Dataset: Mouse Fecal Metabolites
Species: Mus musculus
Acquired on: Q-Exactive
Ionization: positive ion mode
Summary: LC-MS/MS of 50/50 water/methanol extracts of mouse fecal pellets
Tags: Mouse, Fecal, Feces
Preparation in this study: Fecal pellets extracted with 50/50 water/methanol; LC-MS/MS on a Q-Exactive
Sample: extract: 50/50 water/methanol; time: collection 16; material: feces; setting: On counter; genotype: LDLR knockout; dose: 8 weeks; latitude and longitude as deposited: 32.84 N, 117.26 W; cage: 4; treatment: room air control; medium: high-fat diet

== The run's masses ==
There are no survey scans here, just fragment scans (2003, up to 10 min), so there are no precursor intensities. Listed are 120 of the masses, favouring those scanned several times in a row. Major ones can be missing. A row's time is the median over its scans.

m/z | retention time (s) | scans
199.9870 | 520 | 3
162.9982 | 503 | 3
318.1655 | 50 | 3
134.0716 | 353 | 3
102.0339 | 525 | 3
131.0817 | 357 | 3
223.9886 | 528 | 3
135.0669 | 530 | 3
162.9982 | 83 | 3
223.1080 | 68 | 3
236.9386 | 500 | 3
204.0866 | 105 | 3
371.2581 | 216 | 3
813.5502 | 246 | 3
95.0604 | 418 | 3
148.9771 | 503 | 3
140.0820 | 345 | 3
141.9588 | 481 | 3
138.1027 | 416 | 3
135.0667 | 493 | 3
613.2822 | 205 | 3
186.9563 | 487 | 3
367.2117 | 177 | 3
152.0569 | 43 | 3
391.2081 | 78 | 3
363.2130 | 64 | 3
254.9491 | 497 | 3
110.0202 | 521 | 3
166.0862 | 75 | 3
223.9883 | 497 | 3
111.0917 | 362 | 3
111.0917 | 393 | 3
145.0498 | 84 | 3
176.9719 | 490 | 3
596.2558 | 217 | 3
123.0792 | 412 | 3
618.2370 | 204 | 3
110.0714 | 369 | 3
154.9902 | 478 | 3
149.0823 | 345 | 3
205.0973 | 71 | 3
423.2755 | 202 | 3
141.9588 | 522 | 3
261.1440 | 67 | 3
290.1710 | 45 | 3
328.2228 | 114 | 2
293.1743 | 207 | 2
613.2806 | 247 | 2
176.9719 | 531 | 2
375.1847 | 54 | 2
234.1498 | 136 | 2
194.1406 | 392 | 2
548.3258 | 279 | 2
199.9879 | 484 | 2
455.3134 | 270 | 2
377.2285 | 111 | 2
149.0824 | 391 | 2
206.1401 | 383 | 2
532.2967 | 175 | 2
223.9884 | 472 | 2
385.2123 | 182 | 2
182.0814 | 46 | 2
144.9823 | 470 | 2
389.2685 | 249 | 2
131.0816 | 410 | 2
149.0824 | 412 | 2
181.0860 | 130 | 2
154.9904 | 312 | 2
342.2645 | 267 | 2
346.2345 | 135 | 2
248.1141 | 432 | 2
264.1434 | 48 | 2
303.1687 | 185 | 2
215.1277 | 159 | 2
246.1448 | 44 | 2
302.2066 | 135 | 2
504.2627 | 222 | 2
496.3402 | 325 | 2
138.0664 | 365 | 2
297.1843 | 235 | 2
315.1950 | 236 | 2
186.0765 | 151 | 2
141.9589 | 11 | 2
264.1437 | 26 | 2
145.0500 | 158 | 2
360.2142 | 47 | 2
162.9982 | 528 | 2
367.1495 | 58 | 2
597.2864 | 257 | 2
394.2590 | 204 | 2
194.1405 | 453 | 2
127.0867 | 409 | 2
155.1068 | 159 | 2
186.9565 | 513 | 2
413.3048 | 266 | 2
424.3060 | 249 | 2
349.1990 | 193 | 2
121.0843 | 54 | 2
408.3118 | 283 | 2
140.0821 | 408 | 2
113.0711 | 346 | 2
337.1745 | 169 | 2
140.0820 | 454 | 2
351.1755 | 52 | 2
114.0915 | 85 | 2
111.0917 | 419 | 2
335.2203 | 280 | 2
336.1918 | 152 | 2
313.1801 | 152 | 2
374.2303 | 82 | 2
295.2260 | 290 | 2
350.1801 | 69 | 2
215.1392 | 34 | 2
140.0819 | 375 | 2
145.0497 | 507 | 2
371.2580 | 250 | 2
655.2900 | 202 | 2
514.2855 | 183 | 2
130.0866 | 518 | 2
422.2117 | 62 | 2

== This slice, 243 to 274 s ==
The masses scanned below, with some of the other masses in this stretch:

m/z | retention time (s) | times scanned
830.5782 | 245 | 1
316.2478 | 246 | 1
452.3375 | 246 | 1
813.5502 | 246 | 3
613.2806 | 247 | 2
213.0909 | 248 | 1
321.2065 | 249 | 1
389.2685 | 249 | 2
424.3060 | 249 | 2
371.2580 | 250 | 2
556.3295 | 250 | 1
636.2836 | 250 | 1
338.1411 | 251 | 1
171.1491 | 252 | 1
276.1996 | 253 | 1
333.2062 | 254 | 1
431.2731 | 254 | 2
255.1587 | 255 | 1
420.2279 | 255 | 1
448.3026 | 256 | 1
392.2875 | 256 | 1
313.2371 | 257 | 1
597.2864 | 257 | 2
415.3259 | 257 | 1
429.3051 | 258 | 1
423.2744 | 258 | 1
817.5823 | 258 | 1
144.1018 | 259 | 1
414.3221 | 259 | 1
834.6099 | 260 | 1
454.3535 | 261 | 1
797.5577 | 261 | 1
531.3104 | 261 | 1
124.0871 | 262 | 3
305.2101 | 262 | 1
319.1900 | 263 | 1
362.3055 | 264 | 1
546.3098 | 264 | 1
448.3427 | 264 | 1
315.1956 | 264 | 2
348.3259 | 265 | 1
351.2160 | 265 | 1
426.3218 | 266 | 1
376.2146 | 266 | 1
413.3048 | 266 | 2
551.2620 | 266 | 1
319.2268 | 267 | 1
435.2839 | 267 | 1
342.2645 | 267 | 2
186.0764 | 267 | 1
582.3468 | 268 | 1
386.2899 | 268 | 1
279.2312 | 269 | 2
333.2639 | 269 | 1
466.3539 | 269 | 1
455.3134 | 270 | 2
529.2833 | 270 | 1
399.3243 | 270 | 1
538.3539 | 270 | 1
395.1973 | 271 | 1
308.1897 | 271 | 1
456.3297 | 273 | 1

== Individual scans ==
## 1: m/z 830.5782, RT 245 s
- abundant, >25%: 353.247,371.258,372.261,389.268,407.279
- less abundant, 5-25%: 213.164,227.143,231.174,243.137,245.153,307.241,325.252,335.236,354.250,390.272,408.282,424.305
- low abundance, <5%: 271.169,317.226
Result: [2M+NH4]+ of C24H38O5; probably 3-Dehydrocholic acid, CC(CCC(=O)O)C1CCC2C3C(O)CC4CC(=O)CCC4(C)C3CC(O)C12C or a near isomer. Likely class: Steroids and steroid derivatives. Another ion of the same compound would help confirm this.
Fragment ions:
213.164 C16H21+
227.143 C16H19O+
231.174 C16H23O+
243.137 C16H19O2+
245.153 C16H21O2+
271.169 C18H23O2+
307.241 C23H31+
317.226 C24H29+
325.252 C23H33O+
335.236 C24H31O+
353.247 C24H33O2+
371.258 C24H35O3+
389.268 C24H37O4+
407.279 C24H39O5+
424.305 C24H42NO5+

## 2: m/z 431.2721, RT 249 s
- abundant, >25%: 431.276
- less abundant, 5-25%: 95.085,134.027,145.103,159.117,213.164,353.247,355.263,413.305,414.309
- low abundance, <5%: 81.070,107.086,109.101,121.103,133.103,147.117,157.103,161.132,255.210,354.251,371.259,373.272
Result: Low-mass fragments fit 161.132 C12H17+, 159.117 C12H15+, 147.117 C11H15+, 109.101 C8H13+, 107.086 C8H11+, 95.085 C7H11+, 81.070 C6H9+. No confident formula. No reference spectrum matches.

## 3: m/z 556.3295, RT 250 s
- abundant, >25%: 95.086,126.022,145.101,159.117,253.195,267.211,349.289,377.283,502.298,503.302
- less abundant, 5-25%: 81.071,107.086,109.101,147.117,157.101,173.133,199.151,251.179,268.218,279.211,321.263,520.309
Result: Likely formula C29H49NO7S ([M+H]+, ion C29H50NO7S+). Likely class: Steroids and steroid derivatives.
Fragment ions:
81.071 C6H9+
95.086 C7H11+
107.086 C8H11+
109.101 C8H13+
126.022 C2H8NO3S+
145.101 C11H13+
147.117 C11H15+
157.101 C12H13+
159.117 C12H15+
173.133 C13H17+
199.151 C12H23S+
251.179 C19H23+
253.195 C19H25+
267.211 C20H27+
268.218 C20H28+•
279.211 C21H27+
349.289 C26H37+
377.283 C27H37O+
502.298 C29H44NO4S+ loss of 3 H2O
520.309 C29H46NO5S+ loss of 2 H2O

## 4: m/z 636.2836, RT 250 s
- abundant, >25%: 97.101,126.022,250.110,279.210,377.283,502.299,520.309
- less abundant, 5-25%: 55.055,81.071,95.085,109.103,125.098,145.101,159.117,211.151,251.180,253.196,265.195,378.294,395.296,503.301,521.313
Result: Ion formula probably C29H50NO10S2+. A better scan would help confirm this.
Fragment ions:
55.055 C4H7+
81.071 C6H9+
95.085 C7H11+
97.101 C7H13+
126.022 C2H8NO3S+
145.101 C11H13+
159.117 C12H15+
211.151 C13H23S+
250.110 C10H20NO4S+
251.180 C19H23+
253.196 C19H25+
265.195 C20H25+
279.210 C21H27+
377.283 C27H37O+
502.299 C25H44NO9+
520.309 C25H46NO10+

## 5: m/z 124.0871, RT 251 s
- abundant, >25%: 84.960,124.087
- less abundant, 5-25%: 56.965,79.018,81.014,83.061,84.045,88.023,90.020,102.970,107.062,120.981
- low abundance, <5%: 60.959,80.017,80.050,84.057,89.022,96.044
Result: Ion formula probably C6H10N3+. Another ion of the same compound would help confirm this.

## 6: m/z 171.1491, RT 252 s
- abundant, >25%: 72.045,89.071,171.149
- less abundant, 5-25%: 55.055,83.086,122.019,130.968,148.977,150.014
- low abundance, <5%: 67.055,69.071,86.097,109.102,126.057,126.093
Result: [M+H]+ of C9H18N2O; best candidate, uncertain: 3-Cyclohexyl-1,1-dimethylurea, CN(C)C(=O)NC1CCCCC1.
Fragment ions:
55.055 C4H7+
67.055 C5H7+
69.071 C5H9+
72.045 C3H6NO+ loss of C6H13N
83.086 C6H11+ loss of C3H8N2O
86.097 C5H12N+ loss of C4H7NO
89.071 C3H9N2O+ loss of C6H10
109.102 C8H13+ loss of CH6N2O
171.149 C9H19N2O+ precursor
Ranked candidates for C9H18N2O [M+H]+:
3-Cyclohexyl-1,1-dimethylurea, CN(C)C(=O)NC1CCCCC1: 62%
not listed: 38%

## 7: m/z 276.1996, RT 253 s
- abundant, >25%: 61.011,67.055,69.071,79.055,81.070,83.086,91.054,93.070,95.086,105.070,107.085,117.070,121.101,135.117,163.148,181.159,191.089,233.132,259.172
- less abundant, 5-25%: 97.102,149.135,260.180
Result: Ion formula probably C14H30NO2S+. A better scan would help confirm this.
Fragment ions:
61.011 C2H5S+
67.055 C5H7+
69.071 C5H9+
79.055 C6H7+
81.070 C6H9+
83.086 C6H11+
91.054 C7H7+
93.070 C7H9+
95.086 C7H11+
97.102 C7H13+
105.070 C8H9+
107.085 C8H11+
117.070 C9H9+
121.101 C9H13+
135.117 C10H15+
163.148 C12H19+
181.159 C12H21O+
259.172 C14H27O2S+ loss of NH3

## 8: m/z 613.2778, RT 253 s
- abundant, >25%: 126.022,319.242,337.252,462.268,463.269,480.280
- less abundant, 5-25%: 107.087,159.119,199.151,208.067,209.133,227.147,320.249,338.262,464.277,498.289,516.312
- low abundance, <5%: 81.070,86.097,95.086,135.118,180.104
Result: [M+NH4]+ of C26H45NO10S2; a weak lead is 3-Sulfocholyltaurine, CC(CCC(=O)NCCS(=O)(=O)O)C1CCC2C3C(O)CC4CC(OS(=O)(=O)O)CCC4(C)C3CC(O)C12C or something close to it. Likely class: Steroids and steroid derivatives.
Fragment ions:
81.070 C6H9+
86.097 C5H12N+
95.086 C7H11+
107.087 C8H11+
126.022 C2H8NO3S+
135.118 C10H15+
159.119 C9H19S+
199.151 C12H23S+
208.067 C10H12N2OS+•
227.147 C13H23OS+
498.289 C23H48NO6S2+
Ranked candidates for C26H45NO10S2 [M+NH4]+:
3-Sulfocholyltaurine, CC(CCC(=O)NCCS(=O)(=O)O)C1CCC2C3C(O)CC4CC(OS(=O)(=O)O)CCC4(C)C3CC(O)C12C: 28%
CC(CCC(=O)NCCS(=O)(=O)O)C1CCC2C3C(OS(=O)(=O)O)CC4CC(O)CCC4(C)C3CC(O)C12C: 14%
CC(CCC(=O)NCCS(=O)(=O)O)C1CCC2C3C(O)CC4CC(O)CCC4(C)C3CC(OS(=O)(=O)O)C12C (in silico): 3%
not listed: 55%

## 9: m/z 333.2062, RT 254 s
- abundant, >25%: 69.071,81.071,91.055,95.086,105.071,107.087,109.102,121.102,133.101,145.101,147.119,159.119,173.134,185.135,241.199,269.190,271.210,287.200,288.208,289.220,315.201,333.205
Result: The ion is C20H29O4+.

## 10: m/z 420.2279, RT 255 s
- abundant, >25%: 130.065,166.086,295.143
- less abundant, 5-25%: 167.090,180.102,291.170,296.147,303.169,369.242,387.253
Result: Likely formula C25H29N3O3 ([M+H]+, ion C25H30N3O3+).
Fragment ions:
130.065 C9H8N+
166.086 C9H12NO2+
180.102 C10H14NO2+
291.170 C16H23N2O3+
295.143 C18H19N2O2+
303.169 C17H23N2O3+

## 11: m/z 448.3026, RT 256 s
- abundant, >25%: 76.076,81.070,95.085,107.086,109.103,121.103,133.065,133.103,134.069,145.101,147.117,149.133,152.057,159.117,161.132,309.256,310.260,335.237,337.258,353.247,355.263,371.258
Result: Likely formula C26H41NO5 ([M+H]+, ion C26H42NO5+). Likely class: Steroids and steroid derivatives.
Fragment ions:
76.076 C3H10NO+
81.070 C6H9+
95.085 C7H11+
107.086 C8H11+
133.065 C9H9O+
145.101 C11H13+
147.117 C11H15+
149.133 C11H17+
159.117 C12H15+
161.132 C12H17+
309.256 C23H33+
335.237 C24H31O+
353.247 C24H33O2+
355.263 C24H35O2+ loss of C2H7NO3
371.258 C24H35O3+ loss of C2H7NO2
Ranked candidates for C26H41NO5 [M+H]+:
CC(CCC(=O)NCC(=O)O)C1CCC2C3CCC4CC(O)CCC4(C)C3CC(=O)C12C (in silico): 14%
not listed: 86%

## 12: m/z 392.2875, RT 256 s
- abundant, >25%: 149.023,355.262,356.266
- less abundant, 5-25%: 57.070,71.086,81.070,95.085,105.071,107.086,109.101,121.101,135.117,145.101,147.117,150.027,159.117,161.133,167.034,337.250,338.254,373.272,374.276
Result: The ion is C24H39O4+. Likely class: Steroids and steroid derivatives. What was isolated is the M+1 isotope of that ion.

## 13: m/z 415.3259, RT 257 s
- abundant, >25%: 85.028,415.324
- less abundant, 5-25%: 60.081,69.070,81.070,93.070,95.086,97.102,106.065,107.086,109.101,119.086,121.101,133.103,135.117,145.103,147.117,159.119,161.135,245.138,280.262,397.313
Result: Likely the lipid CAR 16:1;O (C23H43NO5, [M+H]+). What was isolated is the M+1 isotope of that ion.

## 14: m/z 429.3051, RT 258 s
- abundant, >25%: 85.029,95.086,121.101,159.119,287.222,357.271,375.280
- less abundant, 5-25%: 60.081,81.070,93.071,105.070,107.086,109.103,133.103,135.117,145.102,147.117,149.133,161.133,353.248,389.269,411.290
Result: Ion formula probably C21H41N4O5+. The call may need more than this one scan.
Fragment ions:
60.081 C3H10N+
81.070 C6H9+
85.029 C4H5O2+
93.071 C7H9+
95.086 C7H11+
105.070 C8H9+
107.086 C8H11+
121.101 C9H13+
135.117 C10H15+
145.102 C11H13+
147.117 C11H15+
149.133 C11H17+
161.133 C12H17+
287.222 C16H31O4+

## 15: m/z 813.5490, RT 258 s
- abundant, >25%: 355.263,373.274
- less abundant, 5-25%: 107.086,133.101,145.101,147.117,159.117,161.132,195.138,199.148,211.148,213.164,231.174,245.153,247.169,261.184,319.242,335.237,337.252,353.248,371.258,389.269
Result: This mass peaks at the same time as that of scan 1, and the two masses fit one molecule, C24H38O5, as [2M+NH4]+ there and [2M+H]+ here. So this ion is probably C48H77O10+.
Fragment ions:
107.086 C8H11+
133.101 C10H13+
145.101 C11H13+
147.117 C11H15+
159.117 C12H15+
161.132 C12H17+
195.138 C12H19O2+
199.148 C15H19+
211.148 C16H19+
213.164 C16H21+
231.174 C16H23O+
245.153 C16H21O2+
247.169 C16H23O2+
261.184 C17H25O2+
319.242 C24H31+
335.237 C24H31O+
337.252 C24H33O+
353.248 C24H33O2+
355.263 C24H35O2+
371.258 C24H35O3+
373.274 C24H37O3+
389.269 C24H37O4+

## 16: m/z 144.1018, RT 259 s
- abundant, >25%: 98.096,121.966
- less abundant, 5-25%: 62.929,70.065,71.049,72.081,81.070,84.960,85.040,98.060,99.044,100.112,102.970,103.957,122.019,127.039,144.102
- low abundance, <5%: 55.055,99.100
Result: The ion is C7H14NO2+. Much of the strong signal is not assigned to this ion.

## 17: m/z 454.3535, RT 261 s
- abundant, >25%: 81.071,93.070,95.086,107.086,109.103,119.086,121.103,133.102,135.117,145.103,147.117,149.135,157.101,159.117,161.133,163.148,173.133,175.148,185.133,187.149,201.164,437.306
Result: Ion formula probably C26H48NO5+.
Fragment ions:
81.071 C6H9+
93.070 C7H9+
95.086 C7H11+
107.086 C8H11+
119.086 C9H11+
133.102 C10H13+
135.117 C10H15+
147.117 C11H15+
157.101 C12H13+
159.117 C12H15+
161.133 C12H17+
163.148 C12H19+
173.133 C13H17+
175.148 C13H19+
185.133 C14H17+
187.149 C14H19+
201.164 C15H21+

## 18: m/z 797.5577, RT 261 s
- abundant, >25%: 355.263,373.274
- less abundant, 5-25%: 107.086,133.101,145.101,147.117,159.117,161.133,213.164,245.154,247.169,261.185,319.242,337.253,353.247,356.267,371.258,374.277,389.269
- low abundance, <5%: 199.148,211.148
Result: Low-mass fragments fit 161.133 C12H17+, 159.117 C12H15+, 147.117 C11H15+, 145.101 C11H13+, 133.101 C10H13+, 107.086 C8H11+. No confident formula. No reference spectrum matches.

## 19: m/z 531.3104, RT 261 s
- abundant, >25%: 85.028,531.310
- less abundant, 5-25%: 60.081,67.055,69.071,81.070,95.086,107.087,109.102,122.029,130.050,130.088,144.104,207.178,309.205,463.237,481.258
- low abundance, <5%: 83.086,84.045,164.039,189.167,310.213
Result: Low-mass fragments fit 130.050 C5H8NO3+, 109.102 C8H13+, 95.086 C7H11+, 85.028 C4H5O2+, 81.070 C6H9+, 69.071 C5H9+, 67.055 C5H7+, 60.081 C3H10N+. Commonly read as 85.028 (the acylcarnitine marker), though other structures fit. No confident formula. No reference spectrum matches.

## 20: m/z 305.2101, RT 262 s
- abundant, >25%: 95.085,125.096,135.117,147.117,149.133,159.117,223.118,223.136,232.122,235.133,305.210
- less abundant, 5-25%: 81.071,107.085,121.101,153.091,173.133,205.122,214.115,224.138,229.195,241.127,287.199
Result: The ion is C19H29O3+.
Fragment ions:
81.071 C6H9+
95.085 C7H11+
107.085 C8H11+
121.101 C9H13+
125.096 C8H13O+
135.117 C10H15+
147.117 C11H15+
149.133 C11H17+
153.091 C9H13O2+
159.117 C12H15+
173.133 C13H17+
205.122 C13H17O2+
229.195 C17H25+ loss of C2H4O3
235.133 C14H19O3+ loss of C5H10
287.199 C19H27O2+ loss of H2O
305.210 C19H29O3+ precursor

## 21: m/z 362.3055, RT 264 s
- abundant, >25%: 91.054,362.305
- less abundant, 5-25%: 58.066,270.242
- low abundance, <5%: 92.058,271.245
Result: [M]+ of C23H40NO2; probably C[N+](C)(CCCCCCCCCCCCCC(=O)O)Cc1ccccc1 or a near isomer. Likely class: Benzene and substituted derivatives.
Fragment ions:
58.066 C3H8N+
91.054 C7H7+
270.242 C16H32NO2+ loss of C7H8
362.305 C23H40NO2+ precursor

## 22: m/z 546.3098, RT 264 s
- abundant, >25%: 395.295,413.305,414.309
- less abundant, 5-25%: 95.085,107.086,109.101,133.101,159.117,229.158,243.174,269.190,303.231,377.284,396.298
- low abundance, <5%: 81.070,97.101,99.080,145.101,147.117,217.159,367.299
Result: Ion formula probably C27H48NO8S+.

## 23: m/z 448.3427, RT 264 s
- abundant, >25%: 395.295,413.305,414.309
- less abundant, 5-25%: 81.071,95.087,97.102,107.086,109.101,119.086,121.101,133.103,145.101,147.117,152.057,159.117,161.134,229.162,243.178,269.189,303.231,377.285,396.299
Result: [M+NH4]+ of C27H42O4; a weak lead is CC(CCCC(C)C1CCC2C3C(O)CC4=CC(=O)CCC4(C)C3CCC12C)C(=O)O or something close to it. Likely class: Steroids and steroid derivatives.
Fragment ions:
81.071 C6H9+
95.087 C7H11+
97.102 C7H13+
107.086 C8H11+
109.101 C8H13+
119.086 C9H11+
121.101 C9H13+
145.101 C11H13+
147.117 C11H15+
159.117 C12H15+
303.231 C20H31O2+
377.285 C27H37O+
395.295 C27H39O2+ loss of 2 H2O + NH3
413.305 C27H41O3+ loss of H2O + NH3
Ranked candidates for C27H42O4 [M+NH4]+:
CC(CCCC(C)C1CCC2C3C(O)CC4=CC(=O)CCC4(C)C3CCC12C)C(=O)O: 28%
not listed: 72%

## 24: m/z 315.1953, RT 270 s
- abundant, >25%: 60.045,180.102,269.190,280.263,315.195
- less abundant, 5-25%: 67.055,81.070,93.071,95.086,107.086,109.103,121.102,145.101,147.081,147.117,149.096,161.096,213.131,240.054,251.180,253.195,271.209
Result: The ion is C20H27O3+.

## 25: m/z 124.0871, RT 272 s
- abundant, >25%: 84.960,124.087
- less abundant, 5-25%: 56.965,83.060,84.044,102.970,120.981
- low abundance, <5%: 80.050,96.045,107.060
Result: Ion formula probably C6H10N3+. The call may need more than this one scan.

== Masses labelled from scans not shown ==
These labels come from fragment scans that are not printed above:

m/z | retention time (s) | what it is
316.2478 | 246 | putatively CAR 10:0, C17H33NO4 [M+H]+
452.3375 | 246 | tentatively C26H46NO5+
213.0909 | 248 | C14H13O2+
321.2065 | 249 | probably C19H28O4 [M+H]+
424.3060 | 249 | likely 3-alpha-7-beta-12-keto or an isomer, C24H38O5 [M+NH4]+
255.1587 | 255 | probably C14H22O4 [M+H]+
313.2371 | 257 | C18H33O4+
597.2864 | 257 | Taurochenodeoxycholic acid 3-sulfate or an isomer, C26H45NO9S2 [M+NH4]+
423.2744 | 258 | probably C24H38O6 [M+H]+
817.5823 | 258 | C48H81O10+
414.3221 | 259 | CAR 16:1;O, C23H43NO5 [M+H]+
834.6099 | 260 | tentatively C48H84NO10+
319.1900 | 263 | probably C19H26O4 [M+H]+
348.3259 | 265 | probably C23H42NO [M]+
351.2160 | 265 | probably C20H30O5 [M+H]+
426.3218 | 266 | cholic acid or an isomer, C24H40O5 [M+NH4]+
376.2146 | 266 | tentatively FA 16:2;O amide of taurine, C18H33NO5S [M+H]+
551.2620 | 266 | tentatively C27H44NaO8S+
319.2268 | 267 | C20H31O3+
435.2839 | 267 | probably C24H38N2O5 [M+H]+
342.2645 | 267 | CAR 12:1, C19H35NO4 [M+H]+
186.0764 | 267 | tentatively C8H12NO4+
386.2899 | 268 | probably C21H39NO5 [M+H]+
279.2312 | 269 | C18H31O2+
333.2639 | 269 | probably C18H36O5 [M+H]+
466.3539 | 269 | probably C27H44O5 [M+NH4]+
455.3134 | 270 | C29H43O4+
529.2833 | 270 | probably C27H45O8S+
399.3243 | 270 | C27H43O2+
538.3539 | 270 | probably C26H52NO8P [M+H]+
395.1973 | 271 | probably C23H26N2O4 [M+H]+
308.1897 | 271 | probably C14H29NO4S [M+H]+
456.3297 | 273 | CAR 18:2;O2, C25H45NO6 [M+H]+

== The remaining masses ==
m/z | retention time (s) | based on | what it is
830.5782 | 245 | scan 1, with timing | likely 3-Dehydrocholic acid or an isomer, C24H38O5 [2M+NH4]+, though it may just be [2M+NH4]+ of the molecule that gives 424.3060 (likely 3-alpha-7-beta-12-keto or an isomer)
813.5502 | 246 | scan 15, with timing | probably [2M+H]+ of the molecule that gives 424.3060 (likely 3-alpha-7-beta-12-keto or an isomer)
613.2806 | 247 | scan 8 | tentatively 3-Sulfocholyltaurine or an isomer, C26H45NO10S2 [M+NH4]+
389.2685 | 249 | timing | probably [M+H-H2O]+ of the molecule that gives 424.3060 (likely 3-alpha-7-beta-12-keto or an isomer)
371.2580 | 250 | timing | probably [M+H-2H2O]+ of the molecule that gives 424.3060 (likely 3-alpha-7-beta-12-keto or an isomer)
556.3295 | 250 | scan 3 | probably C29H49NO7S [M+H]+
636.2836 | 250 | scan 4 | tentatively C29H50NO10S2+
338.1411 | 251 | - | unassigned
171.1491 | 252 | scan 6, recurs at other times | tentatively 3-Cyclohexyl-1,1-dimethylurea, C9H18N2O [M+H]+ (perhaps background, or a peak's tail)
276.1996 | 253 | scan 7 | tentatively C14H30NO2S+
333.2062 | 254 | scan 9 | probably C20H29O4+
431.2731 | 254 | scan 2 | unassigned
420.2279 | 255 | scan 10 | probably C25H29N3O3 [M+H]+
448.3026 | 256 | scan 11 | probably C26H41NO5 [M+H]+
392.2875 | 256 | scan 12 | perhaps an isotope peak of C24H39O4+
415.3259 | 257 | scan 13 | perhaps an isotope peak of C23H44NO5+
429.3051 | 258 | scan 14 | tentatively C21H41N4O5+
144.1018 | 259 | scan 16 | probably C7H14NO2+ (the spectrum may be mixed)
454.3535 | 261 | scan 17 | tentatively C26H48NO5+
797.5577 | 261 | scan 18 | unassigned
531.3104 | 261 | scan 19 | unassigned
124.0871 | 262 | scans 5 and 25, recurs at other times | tentatively C6H10N3+ (perhaps background, or a peak's tail)
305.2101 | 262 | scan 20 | C19H29O3+
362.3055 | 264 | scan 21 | likely C[N+](C)(CCCCCCCCCCCCCC(=O)O)Cc1ccccc1 or an isomer, C23H40NO2 [M]+
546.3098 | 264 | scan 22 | tentatively C27H48NO8S+
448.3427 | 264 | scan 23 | tentatively CC(CCCC(C)C1CCC2C3C(O)CC4=CC(=O)CCC4(C)C3CCC12C)C(=O)O or an isomer, C27H42O4 [M+NH4]+
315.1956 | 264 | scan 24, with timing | probably [M+H-2H2O]+ of the molecule that gives 351.2160 (C20H30O5)
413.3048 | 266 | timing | probably [M+H-H2O]+ of the molecule that gives 448.3427 (C27H42O4)
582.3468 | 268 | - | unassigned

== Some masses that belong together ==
- At 249 s, 4 masses probably come from one molecule, likely 3-alpha-7-beta-12-keto or an isomer (C24H38O5): 424.3060 [M+NH4]+, 389.2685 [M+H-H2O]+, 371.2580 [M+H-2H2O]+ and 813.5502 [2M+H]+.
- At 264 s, 2 masses probably come from one molecule, tentatively CC(CCCC(C)C1CCC2C3C(O)CC4=CC(=O)CCC4(C)C3CCC12C)C(=O)O or an isomer (C27H42O4): 448.3427 [M+NH4]+ and 413.3048 [M+H-H2O]+.
- At 265 s, 2 masses probably come from one molecule, C20H30O5: 351.2160 [M+H]+ and 315.1956 [M+H-2H2O]+.